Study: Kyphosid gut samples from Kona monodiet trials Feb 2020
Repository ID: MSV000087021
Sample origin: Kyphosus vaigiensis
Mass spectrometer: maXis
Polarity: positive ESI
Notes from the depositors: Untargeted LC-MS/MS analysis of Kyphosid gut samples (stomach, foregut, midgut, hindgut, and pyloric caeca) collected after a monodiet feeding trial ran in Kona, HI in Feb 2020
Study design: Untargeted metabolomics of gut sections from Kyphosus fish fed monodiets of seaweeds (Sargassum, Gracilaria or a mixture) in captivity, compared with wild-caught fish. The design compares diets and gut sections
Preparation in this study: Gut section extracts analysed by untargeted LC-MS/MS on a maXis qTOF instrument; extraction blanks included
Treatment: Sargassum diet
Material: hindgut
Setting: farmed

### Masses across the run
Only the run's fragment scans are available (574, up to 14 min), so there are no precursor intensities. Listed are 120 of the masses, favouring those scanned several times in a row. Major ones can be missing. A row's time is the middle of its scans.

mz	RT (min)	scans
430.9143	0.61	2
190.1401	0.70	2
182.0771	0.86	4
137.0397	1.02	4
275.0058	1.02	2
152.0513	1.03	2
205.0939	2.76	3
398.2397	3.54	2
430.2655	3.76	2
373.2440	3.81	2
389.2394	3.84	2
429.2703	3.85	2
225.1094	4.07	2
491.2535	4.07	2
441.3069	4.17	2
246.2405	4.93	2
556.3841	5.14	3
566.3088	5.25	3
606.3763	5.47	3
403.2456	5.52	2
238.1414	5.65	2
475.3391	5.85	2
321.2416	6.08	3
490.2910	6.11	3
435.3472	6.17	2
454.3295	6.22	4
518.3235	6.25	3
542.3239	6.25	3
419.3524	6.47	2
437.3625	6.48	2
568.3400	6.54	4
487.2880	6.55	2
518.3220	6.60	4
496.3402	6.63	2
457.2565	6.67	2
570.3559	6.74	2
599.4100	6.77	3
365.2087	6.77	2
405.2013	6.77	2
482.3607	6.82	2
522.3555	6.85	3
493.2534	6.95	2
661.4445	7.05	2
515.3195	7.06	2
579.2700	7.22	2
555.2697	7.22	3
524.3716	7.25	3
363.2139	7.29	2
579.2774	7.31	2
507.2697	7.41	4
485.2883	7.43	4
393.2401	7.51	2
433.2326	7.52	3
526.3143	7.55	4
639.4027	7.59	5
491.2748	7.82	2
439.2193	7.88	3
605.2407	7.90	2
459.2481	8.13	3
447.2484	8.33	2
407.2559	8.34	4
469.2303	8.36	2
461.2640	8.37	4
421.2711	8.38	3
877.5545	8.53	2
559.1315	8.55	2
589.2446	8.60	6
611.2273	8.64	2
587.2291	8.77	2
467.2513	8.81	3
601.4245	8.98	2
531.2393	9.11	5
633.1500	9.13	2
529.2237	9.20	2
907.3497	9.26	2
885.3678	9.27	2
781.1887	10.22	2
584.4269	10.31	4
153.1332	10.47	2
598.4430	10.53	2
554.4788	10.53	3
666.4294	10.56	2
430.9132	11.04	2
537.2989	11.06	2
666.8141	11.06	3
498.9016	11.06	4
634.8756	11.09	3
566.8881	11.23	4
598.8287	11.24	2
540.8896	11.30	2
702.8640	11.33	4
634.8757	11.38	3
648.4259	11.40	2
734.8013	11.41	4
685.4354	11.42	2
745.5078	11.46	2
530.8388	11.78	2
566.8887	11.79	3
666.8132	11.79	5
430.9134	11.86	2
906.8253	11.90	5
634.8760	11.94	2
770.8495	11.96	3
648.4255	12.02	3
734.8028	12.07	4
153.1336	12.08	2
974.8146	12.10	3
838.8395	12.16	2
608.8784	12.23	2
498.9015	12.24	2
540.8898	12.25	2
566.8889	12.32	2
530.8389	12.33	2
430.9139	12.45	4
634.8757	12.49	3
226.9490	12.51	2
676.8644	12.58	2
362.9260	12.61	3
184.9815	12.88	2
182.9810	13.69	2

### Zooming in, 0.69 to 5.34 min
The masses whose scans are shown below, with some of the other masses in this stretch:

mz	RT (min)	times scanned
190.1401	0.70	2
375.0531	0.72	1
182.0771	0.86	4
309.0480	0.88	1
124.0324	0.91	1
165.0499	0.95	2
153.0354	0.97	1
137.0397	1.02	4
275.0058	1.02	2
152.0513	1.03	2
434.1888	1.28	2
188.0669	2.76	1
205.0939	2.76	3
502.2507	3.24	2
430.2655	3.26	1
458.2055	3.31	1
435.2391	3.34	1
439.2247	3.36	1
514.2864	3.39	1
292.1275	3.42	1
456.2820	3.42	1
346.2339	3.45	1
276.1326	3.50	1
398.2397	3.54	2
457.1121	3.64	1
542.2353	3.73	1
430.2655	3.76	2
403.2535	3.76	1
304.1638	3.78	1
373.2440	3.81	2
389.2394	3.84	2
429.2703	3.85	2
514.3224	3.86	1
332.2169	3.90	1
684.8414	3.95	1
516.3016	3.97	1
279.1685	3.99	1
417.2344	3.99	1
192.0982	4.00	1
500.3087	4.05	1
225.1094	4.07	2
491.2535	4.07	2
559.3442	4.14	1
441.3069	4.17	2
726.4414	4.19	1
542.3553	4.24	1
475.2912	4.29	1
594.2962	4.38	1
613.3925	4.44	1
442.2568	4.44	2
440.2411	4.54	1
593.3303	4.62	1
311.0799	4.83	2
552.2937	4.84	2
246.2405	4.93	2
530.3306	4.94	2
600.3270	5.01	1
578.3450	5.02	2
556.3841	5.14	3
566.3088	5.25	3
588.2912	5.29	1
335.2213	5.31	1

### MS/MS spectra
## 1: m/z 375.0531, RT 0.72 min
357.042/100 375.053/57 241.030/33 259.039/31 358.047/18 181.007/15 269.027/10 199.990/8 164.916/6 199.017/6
Losses from the precursor: H2O to 357.042.

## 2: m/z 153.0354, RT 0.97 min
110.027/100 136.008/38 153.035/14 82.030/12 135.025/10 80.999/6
Losses from the precursor: NH3 to 136.008, H2O to 135.025.

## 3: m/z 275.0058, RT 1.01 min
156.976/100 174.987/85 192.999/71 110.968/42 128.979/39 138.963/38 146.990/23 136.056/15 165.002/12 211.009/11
Likely metal adduct ion. A better scan would help confirm this. Confidence 0.64.

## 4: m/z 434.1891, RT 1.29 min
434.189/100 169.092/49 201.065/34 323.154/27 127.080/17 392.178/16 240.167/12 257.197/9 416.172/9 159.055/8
Likely formula C17H31N5O4S2 ([M+H]+, ion C17H32N5O4S2+). A better scan would help confirm this. Confidence 0.77.
Peaks:
  159.055 C9H7N2O+
  240.167 C7H22N5O4+
  257.197 C12H25N4O2+
  323.154 C15H23N4O2S+
  392.178 C15H30N5O3S2+ loss of C2H2O
  434.189 C17H32N5O4S2+ (precursor)

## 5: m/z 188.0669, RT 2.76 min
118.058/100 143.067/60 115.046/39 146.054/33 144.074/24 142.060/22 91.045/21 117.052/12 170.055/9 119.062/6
Losses from the precursor: CH2O2 to 142.060.

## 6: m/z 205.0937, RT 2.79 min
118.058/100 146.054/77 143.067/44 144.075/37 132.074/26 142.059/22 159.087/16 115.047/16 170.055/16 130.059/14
Losses from the precursor: H2O + NH3 to 170.055.

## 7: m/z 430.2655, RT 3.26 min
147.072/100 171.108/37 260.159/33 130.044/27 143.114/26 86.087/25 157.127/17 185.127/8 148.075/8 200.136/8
Best ion formula, uncertain: C19H36N5O6+. A better scan would help confirm this. Much of the strong signal is not assigned to this ion.

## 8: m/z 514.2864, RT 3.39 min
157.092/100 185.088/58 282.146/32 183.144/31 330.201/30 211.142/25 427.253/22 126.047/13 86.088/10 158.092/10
Likely formula C23H39N5O8 ([M+H]+, ion C23H40N5O8+). Confidence 0.77.
Peaks:
  126.047 C10H6+•
  158.092 C6H12N3O2+
  211.142 C9H17N5O+•
  282.146 C13H20N3O4+
  330.201 C15H28N3O5+
  427.253 C20H35N4O6+ loss of C3H5NO2
Chance of each structure for C23H39N5O8 [M+H]+:
  CCC(C)C(NC(=O)C1CCCN1C(=O)C1CCCN1C(=O)C(N)CO)C(=O)NC(C(=O)O)C(C)O (in silico): 0.10
  CC(C)CC(NC(=O)C1CCCN1C(=O)C1CCCN1C(=O)C(N)CO)C(=O)NC(C(=O)O)C(C)O (in silico): 0.06
  not listed: 0.84

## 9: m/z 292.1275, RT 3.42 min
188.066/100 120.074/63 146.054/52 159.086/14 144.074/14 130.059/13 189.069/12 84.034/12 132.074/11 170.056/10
Likely formula C14H17N3O4 ([M+H]+, ion C14H18N3O4+). Much of the strong signal is not assigned to this ion.

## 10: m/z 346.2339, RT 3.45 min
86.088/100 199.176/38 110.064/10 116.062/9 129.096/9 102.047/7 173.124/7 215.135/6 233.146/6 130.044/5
The ion is C16H32N3O5+. A better scan would help confirm this. Much of the strong signal is not assigned to this ion.

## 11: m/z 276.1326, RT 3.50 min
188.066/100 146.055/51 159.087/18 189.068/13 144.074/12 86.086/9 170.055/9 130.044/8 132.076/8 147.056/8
Best ion formula, uncertain: C14H18N3O3+. A better scan would help confirm this. Much of the strong signal is not assigned to this ion.

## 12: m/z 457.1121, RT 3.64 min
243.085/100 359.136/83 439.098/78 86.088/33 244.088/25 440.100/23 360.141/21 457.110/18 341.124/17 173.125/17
Likely flavin mononucleotide, Cc1cc2nc3c(O)nc(=O)nc-3n(CC(O)C(O)C(O)COP(=O)(O)O)c2cc1C (C17H21N4O9P, [M+H]+).

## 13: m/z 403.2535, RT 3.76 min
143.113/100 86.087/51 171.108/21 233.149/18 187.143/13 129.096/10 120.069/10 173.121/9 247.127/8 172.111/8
Best ion formula, uncertain: C18H35N4O6+. A better scan would help confirm this.

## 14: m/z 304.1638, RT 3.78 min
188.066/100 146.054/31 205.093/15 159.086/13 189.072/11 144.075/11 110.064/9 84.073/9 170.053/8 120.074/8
Best ion formula, uncertain: C16H22N3O3+. A better scan would help confirm this. Much of the strong signal is not assigned to this ion.

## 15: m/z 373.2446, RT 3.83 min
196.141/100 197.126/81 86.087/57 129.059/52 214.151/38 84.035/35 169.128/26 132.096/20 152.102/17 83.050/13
The ion is C17H33N4O5+. A better scan would help confirm this. Much of the strong signal is not assigned to this ion.

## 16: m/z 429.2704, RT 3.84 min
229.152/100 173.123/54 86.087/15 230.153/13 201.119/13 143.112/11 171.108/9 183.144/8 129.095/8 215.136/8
Best ion formula, uncertain: C20H37N4O6+. Much of the strong signal is not assigned to this ion.

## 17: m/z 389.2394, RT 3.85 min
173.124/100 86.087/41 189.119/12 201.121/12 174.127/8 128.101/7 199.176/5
The ion is C17H33N4O6+. A better scan would help confirm this.

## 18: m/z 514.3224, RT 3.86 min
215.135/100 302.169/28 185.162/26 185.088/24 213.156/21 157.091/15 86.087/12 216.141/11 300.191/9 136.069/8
Best ion formula, uncertain: C23H48NO11+. The call may need more than this one scan. Much of the strong signal is not assigned to this ion.

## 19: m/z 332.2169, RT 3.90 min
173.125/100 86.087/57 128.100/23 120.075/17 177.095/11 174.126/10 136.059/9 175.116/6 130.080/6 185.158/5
Best ion formula, uncertain: C15H30N3O5+. A better scan would help confirm this. Much of the strong signal is not assigned to this ion.

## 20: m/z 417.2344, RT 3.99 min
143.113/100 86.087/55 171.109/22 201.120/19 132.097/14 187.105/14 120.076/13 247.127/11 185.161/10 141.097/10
The ion is C18H33N4O7+. A better scan would help confirm this.

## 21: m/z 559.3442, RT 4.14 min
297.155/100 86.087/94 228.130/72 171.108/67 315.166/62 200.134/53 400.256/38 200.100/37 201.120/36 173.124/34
Likely formula C25H46N6O8 ([M+H]+, ion C25H47N6O8+). A better scan would help confirm this. Confidence 0.88.
Peaks:
  228.130 C5H18N5O5+
  315.166 C13H23N4O5+
  400.256 C18H34N5O5+

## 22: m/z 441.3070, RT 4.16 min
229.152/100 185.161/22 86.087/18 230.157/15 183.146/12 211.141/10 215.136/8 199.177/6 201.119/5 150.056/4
Likely formula C22H40N4O5 ([M+H]+, ion C22H41N4O5+). Much of the strong signal is not assigned to this ion.

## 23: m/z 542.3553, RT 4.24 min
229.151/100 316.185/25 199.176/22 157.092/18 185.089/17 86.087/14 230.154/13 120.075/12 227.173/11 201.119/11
The ion is C26H48N5O7+. A better scan would help confirm this.

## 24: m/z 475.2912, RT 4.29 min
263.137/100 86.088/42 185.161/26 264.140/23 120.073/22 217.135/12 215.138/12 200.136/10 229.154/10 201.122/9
The ion is C25H39N4O5+. A better scan would help confirm this.

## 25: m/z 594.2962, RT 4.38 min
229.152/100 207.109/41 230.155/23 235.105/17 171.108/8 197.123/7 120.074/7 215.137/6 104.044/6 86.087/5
Best ion formula, uncertain: C28H44N5O7S+. Confidence 0.56.
Peaks:
  207.109 C6H15N4O4+

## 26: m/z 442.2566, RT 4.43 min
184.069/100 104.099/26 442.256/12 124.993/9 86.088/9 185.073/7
The ion is C19H41NO8P+. A better scan would help confirm this.

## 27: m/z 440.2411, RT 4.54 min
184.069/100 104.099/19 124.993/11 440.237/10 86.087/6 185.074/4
Best ion formula, uncertain: C19H39NO8P+. A better scan would help confirm this.

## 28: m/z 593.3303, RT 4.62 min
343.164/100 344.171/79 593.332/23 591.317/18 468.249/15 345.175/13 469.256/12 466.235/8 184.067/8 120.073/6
Likely formula C33H44N4O6 ([M+H]+, ion C33H45N4O6+). Confidence 0.86. Class: Tetrapyrroles and derivatives.
Peaks:
  343.164 C19H23N2O4+
  344.171 C19H24N2O4+•
  468.249 C26H34N3O5+
  469.256 C26H35N3O5+•
  593.332 C33H45N4O6+ (precursor)
Chance of each structure for C33H44N4O6 [M+H]+:
  CCC1=C(C)C(=O)NC1CC1=NC(=Cc2[nH]c(CC3NC(=O)C(CC)C3C)c(C)c2CCC(=O)O)C(CCC(=O)O)=C1C (in silico): 0.12
  CCC=C(C)C(Cc1[nH]c(C=C2N=C(CC3NC(=O)C(C)=C3CC)C(C)=C2CCC(=O)O)c(CCC(=O)O)c1C)NC=O: 0.04
  not listed: 0.84

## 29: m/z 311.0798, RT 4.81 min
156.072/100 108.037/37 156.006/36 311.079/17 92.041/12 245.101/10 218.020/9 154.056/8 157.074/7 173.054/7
Likely Sulfadimethoxine, COc1cc(NS(=O)(=O)c2ccc(N)cc2)nc(OC)n1 or a close isomer (C12H14N4O4S, [M+H]+). Confidence 0.73.
Chance of each structure for C12H14N4O4S [M+H]+:
  Sulfadimethoxine, COc1cc(NS(=O)(=O)c2ccc(N)cc2)nc(OC)n1: 0.24
  Sulfadoxine, COc1ncnc(NS(=O)(=O)c2ccc(N)cc2)c1OC: 0.11
  sulphamoprine, COc1cc(OC)nc(NS(=O)(=O)c2ccc(N)cc2)n1: 0.03
  not listed: 0.62

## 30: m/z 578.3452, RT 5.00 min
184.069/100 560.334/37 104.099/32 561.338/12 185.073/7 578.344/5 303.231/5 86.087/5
Best ion formula, uncertain: C28H53NO9P+.

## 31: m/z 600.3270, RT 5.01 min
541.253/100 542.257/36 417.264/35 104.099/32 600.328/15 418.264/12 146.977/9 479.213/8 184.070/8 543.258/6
Likely formula C28H52NO9P ([M+Na]+, ion C28H52NNaO9P+). Confidence 0.83.
Peaks:
  417.264 C25H37O5+
  541.253 C25H43NaO9P+ loss of C3H9N
  600.328 C28H52NNaO9P+ (precursor)

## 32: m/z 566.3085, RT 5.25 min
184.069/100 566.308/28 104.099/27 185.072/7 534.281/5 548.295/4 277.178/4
Best ion formula, uncertain: C26H49NO10P+. This ion alone may not settle the call.

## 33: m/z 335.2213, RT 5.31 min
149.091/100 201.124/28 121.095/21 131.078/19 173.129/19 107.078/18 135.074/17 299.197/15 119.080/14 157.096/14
The ion is C20H31O4+. Much of the strong signal is not assigned to this ion.

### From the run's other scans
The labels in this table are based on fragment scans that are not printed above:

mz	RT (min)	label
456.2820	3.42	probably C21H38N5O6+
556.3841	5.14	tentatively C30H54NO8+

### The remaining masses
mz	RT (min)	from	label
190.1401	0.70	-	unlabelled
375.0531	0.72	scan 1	unlabelled
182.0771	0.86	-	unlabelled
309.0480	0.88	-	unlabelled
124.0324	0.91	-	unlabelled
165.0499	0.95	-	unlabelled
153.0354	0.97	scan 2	unlabelled
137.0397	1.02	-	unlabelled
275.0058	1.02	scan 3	probably a metal adduct ion
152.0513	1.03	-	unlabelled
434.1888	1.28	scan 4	probably C17H31N5O4S2 [M+H]+
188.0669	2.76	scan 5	unlabelled
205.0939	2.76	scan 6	unlabelled
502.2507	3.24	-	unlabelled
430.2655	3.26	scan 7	tentatively C19H36N5O6+ (the spectrum may be mixed)
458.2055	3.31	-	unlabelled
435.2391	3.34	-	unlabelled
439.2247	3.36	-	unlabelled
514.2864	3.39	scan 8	probably C23H39N5O8 [M+H]+
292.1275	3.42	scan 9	probably C14H17N3O4 [M+H]+ (the spectrum may be mixed)
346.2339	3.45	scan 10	probably C16H32N3O5+ (the spectrum may be mixed)
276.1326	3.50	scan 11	tentatively C14H18N3O3+ (the spectrum may be mixed)
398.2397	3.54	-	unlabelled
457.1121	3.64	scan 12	likely flavin mononucleotide, C17H21N4O9P [M+H]+
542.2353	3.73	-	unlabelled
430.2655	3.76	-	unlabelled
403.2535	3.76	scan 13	tentatively C18H35N4O6+
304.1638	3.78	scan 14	tentatively C16H22N3O3+ (the spectrum may be mixed)
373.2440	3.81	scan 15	probably C17H33N4O5+ (the spectrum may be mixed)
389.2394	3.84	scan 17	probably C17H33N4O6+
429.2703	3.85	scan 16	tentatively C20H37N4O6+ (the spectrum may be mixed)
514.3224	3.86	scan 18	tentatively C23H48NO11+ (the spectrum may be mixed)
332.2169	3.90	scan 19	tentatively C15H30N3O5+ (the spectrum may be mixed)
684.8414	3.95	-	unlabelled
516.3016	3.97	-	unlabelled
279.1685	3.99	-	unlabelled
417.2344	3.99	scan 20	probably C18H33N4O7+
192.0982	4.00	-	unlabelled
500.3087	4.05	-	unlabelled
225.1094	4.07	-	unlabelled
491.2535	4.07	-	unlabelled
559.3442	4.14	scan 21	probably C25H46N6O8 [M+H]+
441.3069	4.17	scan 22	probably C22H40N4O5 [M+H]+ (the spectrum may be mixed)
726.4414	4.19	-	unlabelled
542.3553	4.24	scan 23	probably C26H48N5O7+
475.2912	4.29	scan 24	probably C25H39N4O5+
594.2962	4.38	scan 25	tentatively C28H44N5O7S+
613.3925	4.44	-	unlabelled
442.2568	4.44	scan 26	probably C19H41NO8P+
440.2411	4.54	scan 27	tentatively C19H39NO8P+
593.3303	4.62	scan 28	probably C33H44N4O6 [M+H]+
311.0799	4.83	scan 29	likely Sulfadimethoxine or an isomer, C12H14N4O4S [M+H]+, often an added standard
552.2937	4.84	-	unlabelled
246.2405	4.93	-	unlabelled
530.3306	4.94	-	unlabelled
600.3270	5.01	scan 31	probably C28H52NO9P [M+Na]+
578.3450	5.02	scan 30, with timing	probably [M+H]+ of the molecule that gives 600.3270 (C28H52NO9P)
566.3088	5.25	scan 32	tentatively C26H49NO10P+
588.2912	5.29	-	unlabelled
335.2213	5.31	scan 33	probably C20H31O4+ (the spectrum may be mixed)

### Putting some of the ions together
- At 5.01 min, 2 masses probably come from one molecule, C28H52NO9P: 600.3270 [M+Na]+ and 578.3450 [M+H]+.